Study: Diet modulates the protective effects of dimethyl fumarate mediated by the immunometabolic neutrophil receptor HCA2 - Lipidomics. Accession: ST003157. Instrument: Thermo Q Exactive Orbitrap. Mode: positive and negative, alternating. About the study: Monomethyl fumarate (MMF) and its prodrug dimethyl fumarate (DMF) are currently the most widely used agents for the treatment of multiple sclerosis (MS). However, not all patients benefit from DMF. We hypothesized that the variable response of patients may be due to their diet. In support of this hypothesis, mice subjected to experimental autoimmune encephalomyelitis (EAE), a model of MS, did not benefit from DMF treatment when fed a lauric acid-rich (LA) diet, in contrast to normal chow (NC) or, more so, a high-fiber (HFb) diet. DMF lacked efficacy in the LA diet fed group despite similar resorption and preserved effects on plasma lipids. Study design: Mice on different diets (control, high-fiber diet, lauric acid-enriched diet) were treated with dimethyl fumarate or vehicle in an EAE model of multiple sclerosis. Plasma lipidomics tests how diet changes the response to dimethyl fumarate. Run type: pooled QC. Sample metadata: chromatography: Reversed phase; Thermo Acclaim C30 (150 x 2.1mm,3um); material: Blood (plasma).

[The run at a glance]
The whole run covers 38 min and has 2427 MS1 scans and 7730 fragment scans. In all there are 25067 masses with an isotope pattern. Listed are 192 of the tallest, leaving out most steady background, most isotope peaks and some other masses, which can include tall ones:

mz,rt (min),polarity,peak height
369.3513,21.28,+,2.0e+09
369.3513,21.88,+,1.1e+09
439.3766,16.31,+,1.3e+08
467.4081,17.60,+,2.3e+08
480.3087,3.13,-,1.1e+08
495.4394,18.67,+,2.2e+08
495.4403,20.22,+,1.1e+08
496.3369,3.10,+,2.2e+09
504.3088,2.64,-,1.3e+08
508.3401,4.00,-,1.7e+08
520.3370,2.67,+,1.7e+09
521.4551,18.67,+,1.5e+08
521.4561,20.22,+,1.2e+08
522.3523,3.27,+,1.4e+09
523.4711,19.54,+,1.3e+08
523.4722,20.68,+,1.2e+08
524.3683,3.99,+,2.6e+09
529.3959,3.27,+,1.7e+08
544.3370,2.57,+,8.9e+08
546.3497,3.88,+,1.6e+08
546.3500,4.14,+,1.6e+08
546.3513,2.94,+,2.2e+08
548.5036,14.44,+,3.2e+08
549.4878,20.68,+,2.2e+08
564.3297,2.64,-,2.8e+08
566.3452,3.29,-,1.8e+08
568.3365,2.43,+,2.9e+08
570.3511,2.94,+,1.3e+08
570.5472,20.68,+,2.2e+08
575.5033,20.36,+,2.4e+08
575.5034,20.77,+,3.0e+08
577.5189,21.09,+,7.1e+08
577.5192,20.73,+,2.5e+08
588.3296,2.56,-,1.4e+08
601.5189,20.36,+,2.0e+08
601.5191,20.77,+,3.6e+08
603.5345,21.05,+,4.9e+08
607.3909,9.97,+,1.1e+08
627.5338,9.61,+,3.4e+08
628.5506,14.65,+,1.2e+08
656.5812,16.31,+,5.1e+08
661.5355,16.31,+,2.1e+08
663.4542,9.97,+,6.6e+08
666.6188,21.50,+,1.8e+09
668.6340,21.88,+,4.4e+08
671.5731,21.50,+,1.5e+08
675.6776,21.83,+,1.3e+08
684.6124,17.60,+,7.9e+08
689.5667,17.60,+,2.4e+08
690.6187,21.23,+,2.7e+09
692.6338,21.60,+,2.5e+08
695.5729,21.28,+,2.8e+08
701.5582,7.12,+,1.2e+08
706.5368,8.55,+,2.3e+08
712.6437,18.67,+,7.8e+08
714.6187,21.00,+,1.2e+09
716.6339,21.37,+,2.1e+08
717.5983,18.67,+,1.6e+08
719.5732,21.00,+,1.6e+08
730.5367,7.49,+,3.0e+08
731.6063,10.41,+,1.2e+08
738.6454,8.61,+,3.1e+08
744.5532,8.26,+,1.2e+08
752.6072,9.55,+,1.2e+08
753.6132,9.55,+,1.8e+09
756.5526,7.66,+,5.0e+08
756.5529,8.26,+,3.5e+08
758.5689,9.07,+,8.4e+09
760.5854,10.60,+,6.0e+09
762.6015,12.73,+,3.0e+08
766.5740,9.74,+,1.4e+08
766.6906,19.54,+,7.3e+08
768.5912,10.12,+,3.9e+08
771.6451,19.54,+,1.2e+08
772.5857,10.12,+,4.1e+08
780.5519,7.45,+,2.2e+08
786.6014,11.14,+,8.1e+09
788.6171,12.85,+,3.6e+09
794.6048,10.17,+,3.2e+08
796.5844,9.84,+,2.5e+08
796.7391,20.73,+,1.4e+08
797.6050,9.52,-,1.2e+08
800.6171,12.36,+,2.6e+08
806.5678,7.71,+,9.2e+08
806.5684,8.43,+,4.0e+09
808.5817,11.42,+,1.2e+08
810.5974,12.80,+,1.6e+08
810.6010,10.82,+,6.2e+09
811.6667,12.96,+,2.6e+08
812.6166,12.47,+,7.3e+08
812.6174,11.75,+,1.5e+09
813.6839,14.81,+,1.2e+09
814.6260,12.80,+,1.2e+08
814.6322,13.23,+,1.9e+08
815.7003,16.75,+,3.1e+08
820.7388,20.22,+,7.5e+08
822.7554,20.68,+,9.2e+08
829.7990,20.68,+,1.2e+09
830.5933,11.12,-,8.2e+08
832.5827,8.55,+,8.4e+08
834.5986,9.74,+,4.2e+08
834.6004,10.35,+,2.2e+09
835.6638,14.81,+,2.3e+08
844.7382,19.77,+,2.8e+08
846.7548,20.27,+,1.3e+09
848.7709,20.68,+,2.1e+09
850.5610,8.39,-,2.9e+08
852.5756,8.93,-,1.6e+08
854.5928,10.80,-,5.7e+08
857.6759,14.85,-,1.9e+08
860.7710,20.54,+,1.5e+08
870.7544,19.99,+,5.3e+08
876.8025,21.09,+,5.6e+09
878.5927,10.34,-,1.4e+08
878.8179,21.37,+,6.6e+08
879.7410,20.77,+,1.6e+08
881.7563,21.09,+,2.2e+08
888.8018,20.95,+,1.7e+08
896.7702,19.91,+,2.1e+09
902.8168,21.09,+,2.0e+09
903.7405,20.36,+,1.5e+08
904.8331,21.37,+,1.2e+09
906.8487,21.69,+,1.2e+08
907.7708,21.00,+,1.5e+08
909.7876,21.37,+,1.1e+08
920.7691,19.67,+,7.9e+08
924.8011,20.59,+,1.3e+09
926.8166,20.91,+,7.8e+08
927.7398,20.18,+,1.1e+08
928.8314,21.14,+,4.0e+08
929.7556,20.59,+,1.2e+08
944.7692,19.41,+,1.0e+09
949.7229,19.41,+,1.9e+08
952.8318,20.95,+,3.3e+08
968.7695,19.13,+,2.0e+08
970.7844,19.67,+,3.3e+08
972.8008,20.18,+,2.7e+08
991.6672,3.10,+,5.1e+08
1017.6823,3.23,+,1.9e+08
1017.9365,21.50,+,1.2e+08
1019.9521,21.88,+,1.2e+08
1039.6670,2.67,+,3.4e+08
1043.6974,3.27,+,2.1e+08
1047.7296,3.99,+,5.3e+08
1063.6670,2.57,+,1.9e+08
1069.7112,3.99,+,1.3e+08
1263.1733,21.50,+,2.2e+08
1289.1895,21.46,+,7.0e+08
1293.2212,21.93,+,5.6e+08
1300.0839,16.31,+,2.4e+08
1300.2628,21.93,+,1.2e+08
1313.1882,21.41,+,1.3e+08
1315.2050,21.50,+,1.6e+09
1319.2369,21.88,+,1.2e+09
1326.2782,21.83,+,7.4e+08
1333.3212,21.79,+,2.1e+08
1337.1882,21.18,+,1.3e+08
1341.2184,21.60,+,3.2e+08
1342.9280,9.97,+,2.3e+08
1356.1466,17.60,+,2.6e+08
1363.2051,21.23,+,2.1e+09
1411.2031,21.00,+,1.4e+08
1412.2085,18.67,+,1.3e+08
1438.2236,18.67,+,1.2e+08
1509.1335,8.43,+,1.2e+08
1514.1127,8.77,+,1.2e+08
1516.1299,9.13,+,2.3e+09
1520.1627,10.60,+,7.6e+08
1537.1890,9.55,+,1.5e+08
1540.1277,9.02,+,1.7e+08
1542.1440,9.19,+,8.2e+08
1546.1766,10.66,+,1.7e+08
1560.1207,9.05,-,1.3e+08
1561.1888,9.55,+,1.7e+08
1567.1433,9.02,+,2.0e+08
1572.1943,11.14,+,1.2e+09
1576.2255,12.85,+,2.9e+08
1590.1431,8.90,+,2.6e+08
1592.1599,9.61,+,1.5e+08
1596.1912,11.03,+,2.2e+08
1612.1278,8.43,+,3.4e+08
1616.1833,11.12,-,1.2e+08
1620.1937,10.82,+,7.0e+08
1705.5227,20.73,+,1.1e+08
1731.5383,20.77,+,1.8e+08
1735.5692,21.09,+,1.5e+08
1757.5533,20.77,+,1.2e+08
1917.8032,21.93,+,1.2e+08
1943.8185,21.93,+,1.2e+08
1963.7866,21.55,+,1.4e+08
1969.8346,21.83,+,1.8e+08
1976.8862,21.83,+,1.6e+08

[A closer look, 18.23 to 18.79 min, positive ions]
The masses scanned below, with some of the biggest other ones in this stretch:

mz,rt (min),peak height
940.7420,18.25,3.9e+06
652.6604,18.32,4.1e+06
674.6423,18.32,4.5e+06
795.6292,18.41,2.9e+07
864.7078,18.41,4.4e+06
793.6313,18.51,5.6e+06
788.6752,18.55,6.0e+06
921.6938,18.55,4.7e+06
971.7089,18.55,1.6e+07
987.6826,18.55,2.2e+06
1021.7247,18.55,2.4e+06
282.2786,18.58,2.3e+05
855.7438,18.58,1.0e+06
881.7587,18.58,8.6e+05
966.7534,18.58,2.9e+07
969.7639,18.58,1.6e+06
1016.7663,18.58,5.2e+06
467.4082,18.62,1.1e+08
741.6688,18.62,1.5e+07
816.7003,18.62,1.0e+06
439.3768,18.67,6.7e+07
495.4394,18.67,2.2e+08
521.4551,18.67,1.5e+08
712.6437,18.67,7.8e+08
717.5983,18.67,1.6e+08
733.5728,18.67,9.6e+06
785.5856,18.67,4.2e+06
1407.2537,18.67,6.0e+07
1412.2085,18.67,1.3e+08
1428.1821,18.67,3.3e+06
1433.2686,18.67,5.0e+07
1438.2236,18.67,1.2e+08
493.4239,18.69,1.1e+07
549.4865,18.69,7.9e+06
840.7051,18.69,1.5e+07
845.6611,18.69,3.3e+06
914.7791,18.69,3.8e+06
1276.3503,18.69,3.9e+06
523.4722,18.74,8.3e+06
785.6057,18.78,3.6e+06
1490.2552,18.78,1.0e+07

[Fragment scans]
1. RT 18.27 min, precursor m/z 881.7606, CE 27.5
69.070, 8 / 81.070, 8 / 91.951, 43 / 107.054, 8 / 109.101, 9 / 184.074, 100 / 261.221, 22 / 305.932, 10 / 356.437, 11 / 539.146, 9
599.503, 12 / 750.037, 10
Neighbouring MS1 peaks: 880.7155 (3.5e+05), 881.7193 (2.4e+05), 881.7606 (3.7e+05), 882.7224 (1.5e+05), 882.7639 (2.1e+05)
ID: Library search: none. Formula: undetermined. Small ions: 109.101 C8H13+, 81.070 C6H9+, 69.070 C5H9+.

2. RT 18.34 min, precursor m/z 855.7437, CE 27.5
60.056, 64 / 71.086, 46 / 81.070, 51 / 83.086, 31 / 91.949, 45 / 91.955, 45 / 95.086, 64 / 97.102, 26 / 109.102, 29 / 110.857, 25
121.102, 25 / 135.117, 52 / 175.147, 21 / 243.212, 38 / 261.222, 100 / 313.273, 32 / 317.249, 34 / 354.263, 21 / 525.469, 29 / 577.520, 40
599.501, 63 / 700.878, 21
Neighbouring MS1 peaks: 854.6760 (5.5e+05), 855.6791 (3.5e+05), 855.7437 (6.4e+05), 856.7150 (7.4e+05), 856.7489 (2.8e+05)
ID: Ion C55H99O6+, likely [M+H]+ of C55H98O6; structure open. This scan alone may not settle the call.
Peak assignments:
  71.086 C5H11+
  81.070 C6H9+
  83.086 C6H11+
  95.086 C7H11+
  97.102 C7H13+
  109.102 C8H13+
  121.102 C9H13+
  135.117 C10H15+
  175.147 C13H19+
  243.212 C18H27+
  261.222 C18H29O+
  313.273 C19H37O3+
  317.249 C21H33O2+
  525.469 C36H61O2+
  577.520 C37H69O4+
  599.501 C39H67O4+

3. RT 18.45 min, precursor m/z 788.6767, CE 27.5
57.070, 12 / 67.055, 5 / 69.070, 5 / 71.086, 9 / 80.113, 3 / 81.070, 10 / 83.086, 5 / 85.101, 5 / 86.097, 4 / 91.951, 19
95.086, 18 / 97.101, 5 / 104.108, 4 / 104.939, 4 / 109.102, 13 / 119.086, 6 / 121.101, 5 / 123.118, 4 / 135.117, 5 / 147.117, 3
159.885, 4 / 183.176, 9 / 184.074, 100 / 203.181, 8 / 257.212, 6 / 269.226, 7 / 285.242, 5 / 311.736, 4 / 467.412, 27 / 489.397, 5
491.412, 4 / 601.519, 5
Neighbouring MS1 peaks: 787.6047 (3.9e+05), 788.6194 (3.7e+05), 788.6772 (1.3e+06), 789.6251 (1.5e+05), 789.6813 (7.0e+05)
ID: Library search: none. Formula: undetermined. Small ions: 119.086 C9H11+, 109.102 C8H13+, 95.086 C7H11+, 83.086 C6H11+, 81.070 C6H9+, 71.086 C5H11+, 69.070 C5H9+, 57.070 C4H9+.

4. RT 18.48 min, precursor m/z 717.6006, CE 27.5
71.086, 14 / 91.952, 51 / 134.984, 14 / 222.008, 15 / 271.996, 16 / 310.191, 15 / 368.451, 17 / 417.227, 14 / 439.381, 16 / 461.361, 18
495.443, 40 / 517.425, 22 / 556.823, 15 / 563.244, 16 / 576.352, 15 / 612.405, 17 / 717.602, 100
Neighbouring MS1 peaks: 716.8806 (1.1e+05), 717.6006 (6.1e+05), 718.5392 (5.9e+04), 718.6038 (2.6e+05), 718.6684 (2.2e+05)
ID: Composition C43H82NaO6+; not identified further. This ion alone may not settle the call.

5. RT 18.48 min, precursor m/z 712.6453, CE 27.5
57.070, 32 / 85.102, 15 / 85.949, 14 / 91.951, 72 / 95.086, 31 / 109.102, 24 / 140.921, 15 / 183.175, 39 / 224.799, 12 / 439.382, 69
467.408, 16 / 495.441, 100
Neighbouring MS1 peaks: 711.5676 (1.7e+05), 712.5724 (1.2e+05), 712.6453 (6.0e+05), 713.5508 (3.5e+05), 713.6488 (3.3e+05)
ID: Appears at about the same time as scan 4, and the two masses fit one molecule, C43H82O6, as [M+Na]+ there and [M+NH4]+ here. [M+NH4]+ of TG 40:0, C43H82O6 (rule-based lipid annotation).
Peak assignments:
  57.070 C4H9+
  85.102 C6H13+
  95.086 C7H11+
  109.102 C8H13+
  183.175 C12H23O+
  439.382 C27H51O4+
  467.408 C29H55O4+
  495.441 C31H59O4+

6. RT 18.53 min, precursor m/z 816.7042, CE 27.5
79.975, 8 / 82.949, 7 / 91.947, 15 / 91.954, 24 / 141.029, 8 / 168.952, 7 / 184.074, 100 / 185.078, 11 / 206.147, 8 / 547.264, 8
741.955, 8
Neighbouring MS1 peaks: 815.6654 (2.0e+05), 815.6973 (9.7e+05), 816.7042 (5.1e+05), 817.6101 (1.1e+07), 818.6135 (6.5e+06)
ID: [M+H]+ of SM 42:1;O2, C47H95N2O6P. What was isolated is the M+1 isotope of that ion.

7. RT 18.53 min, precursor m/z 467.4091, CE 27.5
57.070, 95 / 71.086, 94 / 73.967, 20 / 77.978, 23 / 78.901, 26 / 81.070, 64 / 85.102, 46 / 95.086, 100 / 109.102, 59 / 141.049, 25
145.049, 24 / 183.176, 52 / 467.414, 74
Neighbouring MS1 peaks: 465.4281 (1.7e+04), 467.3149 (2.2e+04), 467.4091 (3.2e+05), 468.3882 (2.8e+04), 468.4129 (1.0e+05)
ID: Appears at about the same time as scan 5, which has this ion among its fragments, so it may be a piece formed before the scan. Without that clue: Ion formula probably C29H55O4+.
Peak assignments:
  57.070 C4H9+
  71.086 C5H11+
  81.070 C6H9+
  85.102 C6H13+
  95.086 C7H11+
  109.102 C8H13+
  145.049 C6H9O4+
  183.176 C12H23O+
  467.414 precursor

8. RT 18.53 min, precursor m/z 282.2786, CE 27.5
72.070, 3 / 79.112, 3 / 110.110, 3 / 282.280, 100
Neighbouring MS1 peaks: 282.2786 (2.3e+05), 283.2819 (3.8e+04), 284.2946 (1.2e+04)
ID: Ion formula probably C18H36NO+.

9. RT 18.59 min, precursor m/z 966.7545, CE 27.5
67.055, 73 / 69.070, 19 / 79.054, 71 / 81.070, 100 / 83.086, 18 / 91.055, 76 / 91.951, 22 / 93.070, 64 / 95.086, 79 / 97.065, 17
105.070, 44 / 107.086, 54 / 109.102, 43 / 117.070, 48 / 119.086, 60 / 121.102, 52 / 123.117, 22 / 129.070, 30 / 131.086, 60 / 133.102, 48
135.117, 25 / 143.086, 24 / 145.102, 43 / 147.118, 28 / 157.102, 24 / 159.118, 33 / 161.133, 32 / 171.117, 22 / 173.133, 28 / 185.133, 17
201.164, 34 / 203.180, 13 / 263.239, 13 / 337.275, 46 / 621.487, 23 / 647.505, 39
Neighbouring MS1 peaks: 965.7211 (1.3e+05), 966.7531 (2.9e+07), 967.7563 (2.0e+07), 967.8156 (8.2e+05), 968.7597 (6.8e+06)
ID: Ion C63H100NO6+, likely [M+NH4]+ of C63H96O6; structure open.
Peak assignments:
  67.055 C5H7+
  69.070 C5H9+
  79.054 C6H7+
  81.070 C6H9+
  83.086 C6H11+
  91.055 C7H7+
  93.070 C7H9+
  95.086 C7H11+
  97.065 C6H9O+
  105.070 C8H9+
  107.086 C8H11+
  109.102 C8H13+
  117.070 C9H9+
  119.086 C9H11+
  121.102 C9H13+
  123.117 C9H15+
  129.070 C10H9+
  131.086 C10H11+
  133.102 C10H13+
  135.117 C10H15+
  143.086 C11H11+
  145.102 C11H13+
  147.118 C11H15+
  157.102 C12H13+
  159.118 C12H15+
  161.133 C12H17+
  171.117 C13H15+
  173.133 C13H17+
  185.133 C14H17+
  201.164 C15H21+
  203.180 C15H23+
  263.239 C18H31O+
  337.275 C21H37O3+
  621.487 C41H65O4+
  647.505 C43H67O4+

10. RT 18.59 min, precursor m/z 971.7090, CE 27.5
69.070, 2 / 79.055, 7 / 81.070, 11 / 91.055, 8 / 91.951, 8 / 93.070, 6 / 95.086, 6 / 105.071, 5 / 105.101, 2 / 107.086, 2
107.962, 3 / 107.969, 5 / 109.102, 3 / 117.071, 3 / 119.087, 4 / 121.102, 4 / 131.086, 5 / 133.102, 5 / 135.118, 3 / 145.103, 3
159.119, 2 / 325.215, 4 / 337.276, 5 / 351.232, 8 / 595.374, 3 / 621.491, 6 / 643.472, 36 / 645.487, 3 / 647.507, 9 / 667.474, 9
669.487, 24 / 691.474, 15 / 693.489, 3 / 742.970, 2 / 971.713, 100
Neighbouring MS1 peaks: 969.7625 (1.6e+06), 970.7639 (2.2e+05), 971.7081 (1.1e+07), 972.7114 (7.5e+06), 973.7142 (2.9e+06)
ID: Comes out with scan 9, and the two masses fit one molecule, C63H96O6, as [M+NH4]+ there and [M+Na]+ here. That would make the ion C63H96NaO6+.
Peak assignments:
  69.070 C5H9+
  79.055 C6H7+
  81.070 C6H9+
  91.055 C7H7+
  93.070 C7H9+
  95.086 C7H11+
  105.071 C8H9+
  107.086 C8H11+
  109.102 C8H13+
  117.071 C9H9+
  119.087 C9H11+
  121.102 C9H13+
  131.086 C10H11+
  133.102 C10H13+
  135.118 C10H15+
  145.103 C11H13+
  159.119 C12H15+
  337.276 C21H37O3+
  595.374 C38H52NaO4+
  971.713 precursor

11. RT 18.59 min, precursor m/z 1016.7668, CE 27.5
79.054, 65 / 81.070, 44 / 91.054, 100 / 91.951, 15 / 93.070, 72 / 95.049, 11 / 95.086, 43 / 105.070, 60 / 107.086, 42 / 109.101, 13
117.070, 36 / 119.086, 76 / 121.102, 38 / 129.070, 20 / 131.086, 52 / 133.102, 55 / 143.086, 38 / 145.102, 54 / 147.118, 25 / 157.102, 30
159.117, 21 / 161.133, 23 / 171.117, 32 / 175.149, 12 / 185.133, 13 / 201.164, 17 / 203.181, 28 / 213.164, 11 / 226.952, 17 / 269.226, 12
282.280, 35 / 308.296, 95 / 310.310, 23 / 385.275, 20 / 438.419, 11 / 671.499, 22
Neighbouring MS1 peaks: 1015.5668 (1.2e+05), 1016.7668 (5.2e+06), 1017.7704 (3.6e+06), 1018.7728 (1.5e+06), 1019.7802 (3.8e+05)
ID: Composition C67H102NO6+; not identified further.
Peak assignments:
  79.054 C6H7+
  81.070 C6H9+
  91.054 C7H7+
  93.070 C7H9+
  95.049 C6H7O+
  95.086 C7H11+
  105.070 C8H9+
  107.086 C8H11+
  109.101 C8H13+
  117.070 C9H9+
  119.086 C9H11+
  121.102 C9H13+
  129.070 C10H9+
  131.086 C10H11+
  133.102 C10H13+
  143.086 C11H11+
  145.102 C11H13+
  147.118 C11H15+
  157.102 C12H13+
  159.117 C12H15+
  161.133 C12H17+
  171.117 C13H15+
  175.149 C13H19+
  185.133 C14H17+
  201.164 C15H21+
  203.181 C15H23+
  213.164 C16H21+
  269.226 C20H29+
  282.280 C18H36NO+
  308.296 C20H38NO+
  310.310 C20H40NO+
  385.275 C25H37O3+

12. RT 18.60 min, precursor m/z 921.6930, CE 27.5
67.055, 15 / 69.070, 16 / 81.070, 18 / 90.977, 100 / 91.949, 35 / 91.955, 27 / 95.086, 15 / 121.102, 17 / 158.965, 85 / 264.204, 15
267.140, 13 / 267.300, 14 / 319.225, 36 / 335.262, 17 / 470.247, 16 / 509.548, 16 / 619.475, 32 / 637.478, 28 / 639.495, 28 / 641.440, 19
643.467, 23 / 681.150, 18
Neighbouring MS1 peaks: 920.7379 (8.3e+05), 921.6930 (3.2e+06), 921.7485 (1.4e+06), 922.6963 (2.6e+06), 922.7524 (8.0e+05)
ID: Ion formula probably C59H94NaO6+. This scan alone may not settle the call.

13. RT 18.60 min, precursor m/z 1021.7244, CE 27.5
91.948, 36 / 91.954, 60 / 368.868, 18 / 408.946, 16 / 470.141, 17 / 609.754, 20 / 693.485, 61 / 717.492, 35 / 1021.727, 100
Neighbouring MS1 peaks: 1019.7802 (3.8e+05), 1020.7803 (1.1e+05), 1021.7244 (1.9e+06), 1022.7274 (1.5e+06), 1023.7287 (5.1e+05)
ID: Composition C67H98NaO6+; not identified further. This ion alone may not settle the call.

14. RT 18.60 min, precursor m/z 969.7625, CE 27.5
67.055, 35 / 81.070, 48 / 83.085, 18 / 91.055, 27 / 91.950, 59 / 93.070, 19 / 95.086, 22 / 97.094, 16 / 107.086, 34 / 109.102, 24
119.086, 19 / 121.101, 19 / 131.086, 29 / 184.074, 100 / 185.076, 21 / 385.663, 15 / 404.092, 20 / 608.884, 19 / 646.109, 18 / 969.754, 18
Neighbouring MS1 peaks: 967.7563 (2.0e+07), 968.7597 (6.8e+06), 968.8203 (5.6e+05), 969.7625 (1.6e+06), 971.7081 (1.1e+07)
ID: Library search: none. Formula: undetermined. Small ions: 131.086 C10H11+, 121.101 C9H13+, 119.086 C9H11+, 109.102 C8H13+, 107.086 C8H11+, 95.086 C7H11+, 93.070 C7H9+, 91.055 C7H7+, 83.085 C6H11+, 81.070 C6H9+, 67.055 C5H7+. Possible markers: 91.055 (benzyl or tropylium).

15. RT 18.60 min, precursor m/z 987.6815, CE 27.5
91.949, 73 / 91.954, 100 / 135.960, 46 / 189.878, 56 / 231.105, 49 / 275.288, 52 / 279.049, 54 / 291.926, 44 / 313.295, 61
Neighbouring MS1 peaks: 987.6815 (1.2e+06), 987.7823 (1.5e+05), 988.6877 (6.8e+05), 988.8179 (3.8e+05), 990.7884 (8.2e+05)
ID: Elutes with scan 9, and together they fit one molecule, C63H96O6, as [M+NH4]+ there and [M+K]+ here. That would make the ion C63H96KO6+.

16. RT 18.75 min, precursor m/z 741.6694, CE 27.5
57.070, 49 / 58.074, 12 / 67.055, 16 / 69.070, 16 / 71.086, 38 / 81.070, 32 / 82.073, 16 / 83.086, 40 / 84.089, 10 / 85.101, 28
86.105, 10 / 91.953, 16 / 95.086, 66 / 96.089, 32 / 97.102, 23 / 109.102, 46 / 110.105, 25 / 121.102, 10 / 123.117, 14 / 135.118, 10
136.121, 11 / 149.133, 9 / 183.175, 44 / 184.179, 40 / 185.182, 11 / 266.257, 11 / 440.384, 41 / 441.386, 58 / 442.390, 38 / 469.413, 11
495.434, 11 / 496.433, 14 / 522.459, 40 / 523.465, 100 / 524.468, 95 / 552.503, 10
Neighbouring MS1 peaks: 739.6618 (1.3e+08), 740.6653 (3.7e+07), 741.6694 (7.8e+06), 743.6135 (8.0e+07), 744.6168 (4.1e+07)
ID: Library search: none. Candidate ion formulas, none certain: C44H89N2O6+, score 0.11. Small ions: 149.133 C11H17+, 135.118 C10H15+, 123.117 C9H15+, 121.102 C9H13+, 109.102 C8H13+, 97.102 C7H13+, 95.086 C7H11+, 85.101 C6H13+, 83.086 C6H11+, 81.070 C6H9+, 71.086 C5H11+, 69.070 C5H9+, 67.055 C5H7+, 57.070 C4H9+.

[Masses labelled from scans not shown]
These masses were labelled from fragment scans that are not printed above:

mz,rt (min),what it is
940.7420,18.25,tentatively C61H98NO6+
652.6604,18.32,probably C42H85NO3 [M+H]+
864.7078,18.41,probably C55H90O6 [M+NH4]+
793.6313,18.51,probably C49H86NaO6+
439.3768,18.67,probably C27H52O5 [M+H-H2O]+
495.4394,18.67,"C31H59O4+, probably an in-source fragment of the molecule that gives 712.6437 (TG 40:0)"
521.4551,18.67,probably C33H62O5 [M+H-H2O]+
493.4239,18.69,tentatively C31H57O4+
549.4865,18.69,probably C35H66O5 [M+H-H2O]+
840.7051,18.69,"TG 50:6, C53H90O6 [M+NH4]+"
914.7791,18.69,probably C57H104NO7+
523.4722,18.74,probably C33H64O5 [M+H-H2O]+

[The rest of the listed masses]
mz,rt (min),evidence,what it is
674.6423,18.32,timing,probably [M+Na]+ of the molecule that gives 652.6604 (C42H85NO3)
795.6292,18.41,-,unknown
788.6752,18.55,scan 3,unknown
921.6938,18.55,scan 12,tentatively C59H94NaO6+
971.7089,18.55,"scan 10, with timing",probably [M+Na]+ of the molecule that gives 966.7534 (C63H96O6)
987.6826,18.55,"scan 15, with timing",probably [M+K]+ of the molecule that gives 966.7534 (C63H96O6)
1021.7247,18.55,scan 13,probably C67H98NaO6+
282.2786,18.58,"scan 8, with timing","C18H36NO+, probably an in-source fragment of the molecule that gives 1016.7663 (C67H102NO6+)"
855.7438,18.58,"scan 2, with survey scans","probably an isotope peak of 854.7422, and not the ion that its scan alone suggests"
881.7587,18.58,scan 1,unknown
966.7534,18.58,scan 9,probably C63H96O6 [M+NH4]+
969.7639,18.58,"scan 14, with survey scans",probably an isotope peak of 966.7534
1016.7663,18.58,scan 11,C67H102NO6+
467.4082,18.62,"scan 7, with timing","C29H55O4+, probably an in-source fragment of the molecule that gives 712.6437 (TG 40:0)"
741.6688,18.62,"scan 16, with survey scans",probably an isotope peak of 738.6586
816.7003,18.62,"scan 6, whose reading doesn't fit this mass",unknown
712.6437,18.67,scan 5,"TG 40:0, C43H82O6 [M+NH4]+"
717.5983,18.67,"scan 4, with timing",probably [M+Na]+ of the molecule that gives 712.6437 (TG 40:0)
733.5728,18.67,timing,probably [M+K]+ of the molecule that gives 712.6437 (TG 40:0)
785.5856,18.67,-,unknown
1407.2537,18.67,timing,probably [2M+NH4]+ of the molecule that gives 712.6437 (TG 40:0)
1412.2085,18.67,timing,probably [2M+Na]+ of the molecule that gives 712.6437 (TG 40:0)
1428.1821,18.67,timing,probably [2M+K]+ of the molecule that gives 712.6437 (TG 40:0)
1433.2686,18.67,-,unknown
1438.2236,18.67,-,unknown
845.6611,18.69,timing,probably [M+Na]+ of the molecule that gives 840.7051 (TG 50:6)
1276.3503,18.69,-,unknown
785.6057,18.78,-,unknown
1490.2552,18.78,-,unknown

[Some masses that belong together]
- At 18.32 min, 2 masses probably come from one molecule, C42H85NO3: 652.6604 [M+H]+ and 674.6423 [M+Na]+.
- At 18.58 min, 3 masses probably come from one molecule, C63H96O6: 966.7534 [M+NH4]+, 971.7089 [M+Na]+ and 987.6826 [M+K]+.
- At 18.67 min, 8 masses probably come from one molecule, TG 40:0 (C43H82O6): 712.6437 [M+NH4]+, 717.5983 [M+Na]+, 733.5728 [M+K]+, 1412.2085 [2M+Na]+, 1407.2537 [2M+NH4]+, 1428.1821 [2M+K]+, 467.4082 fragment and 495.4394 fragment.
- At 18.69 min, 2 masses probably come from one molecule, TG 50:6 (C53H90O6): 840.7051 [M+NH4]+ and 845.6611 [M+Na]+.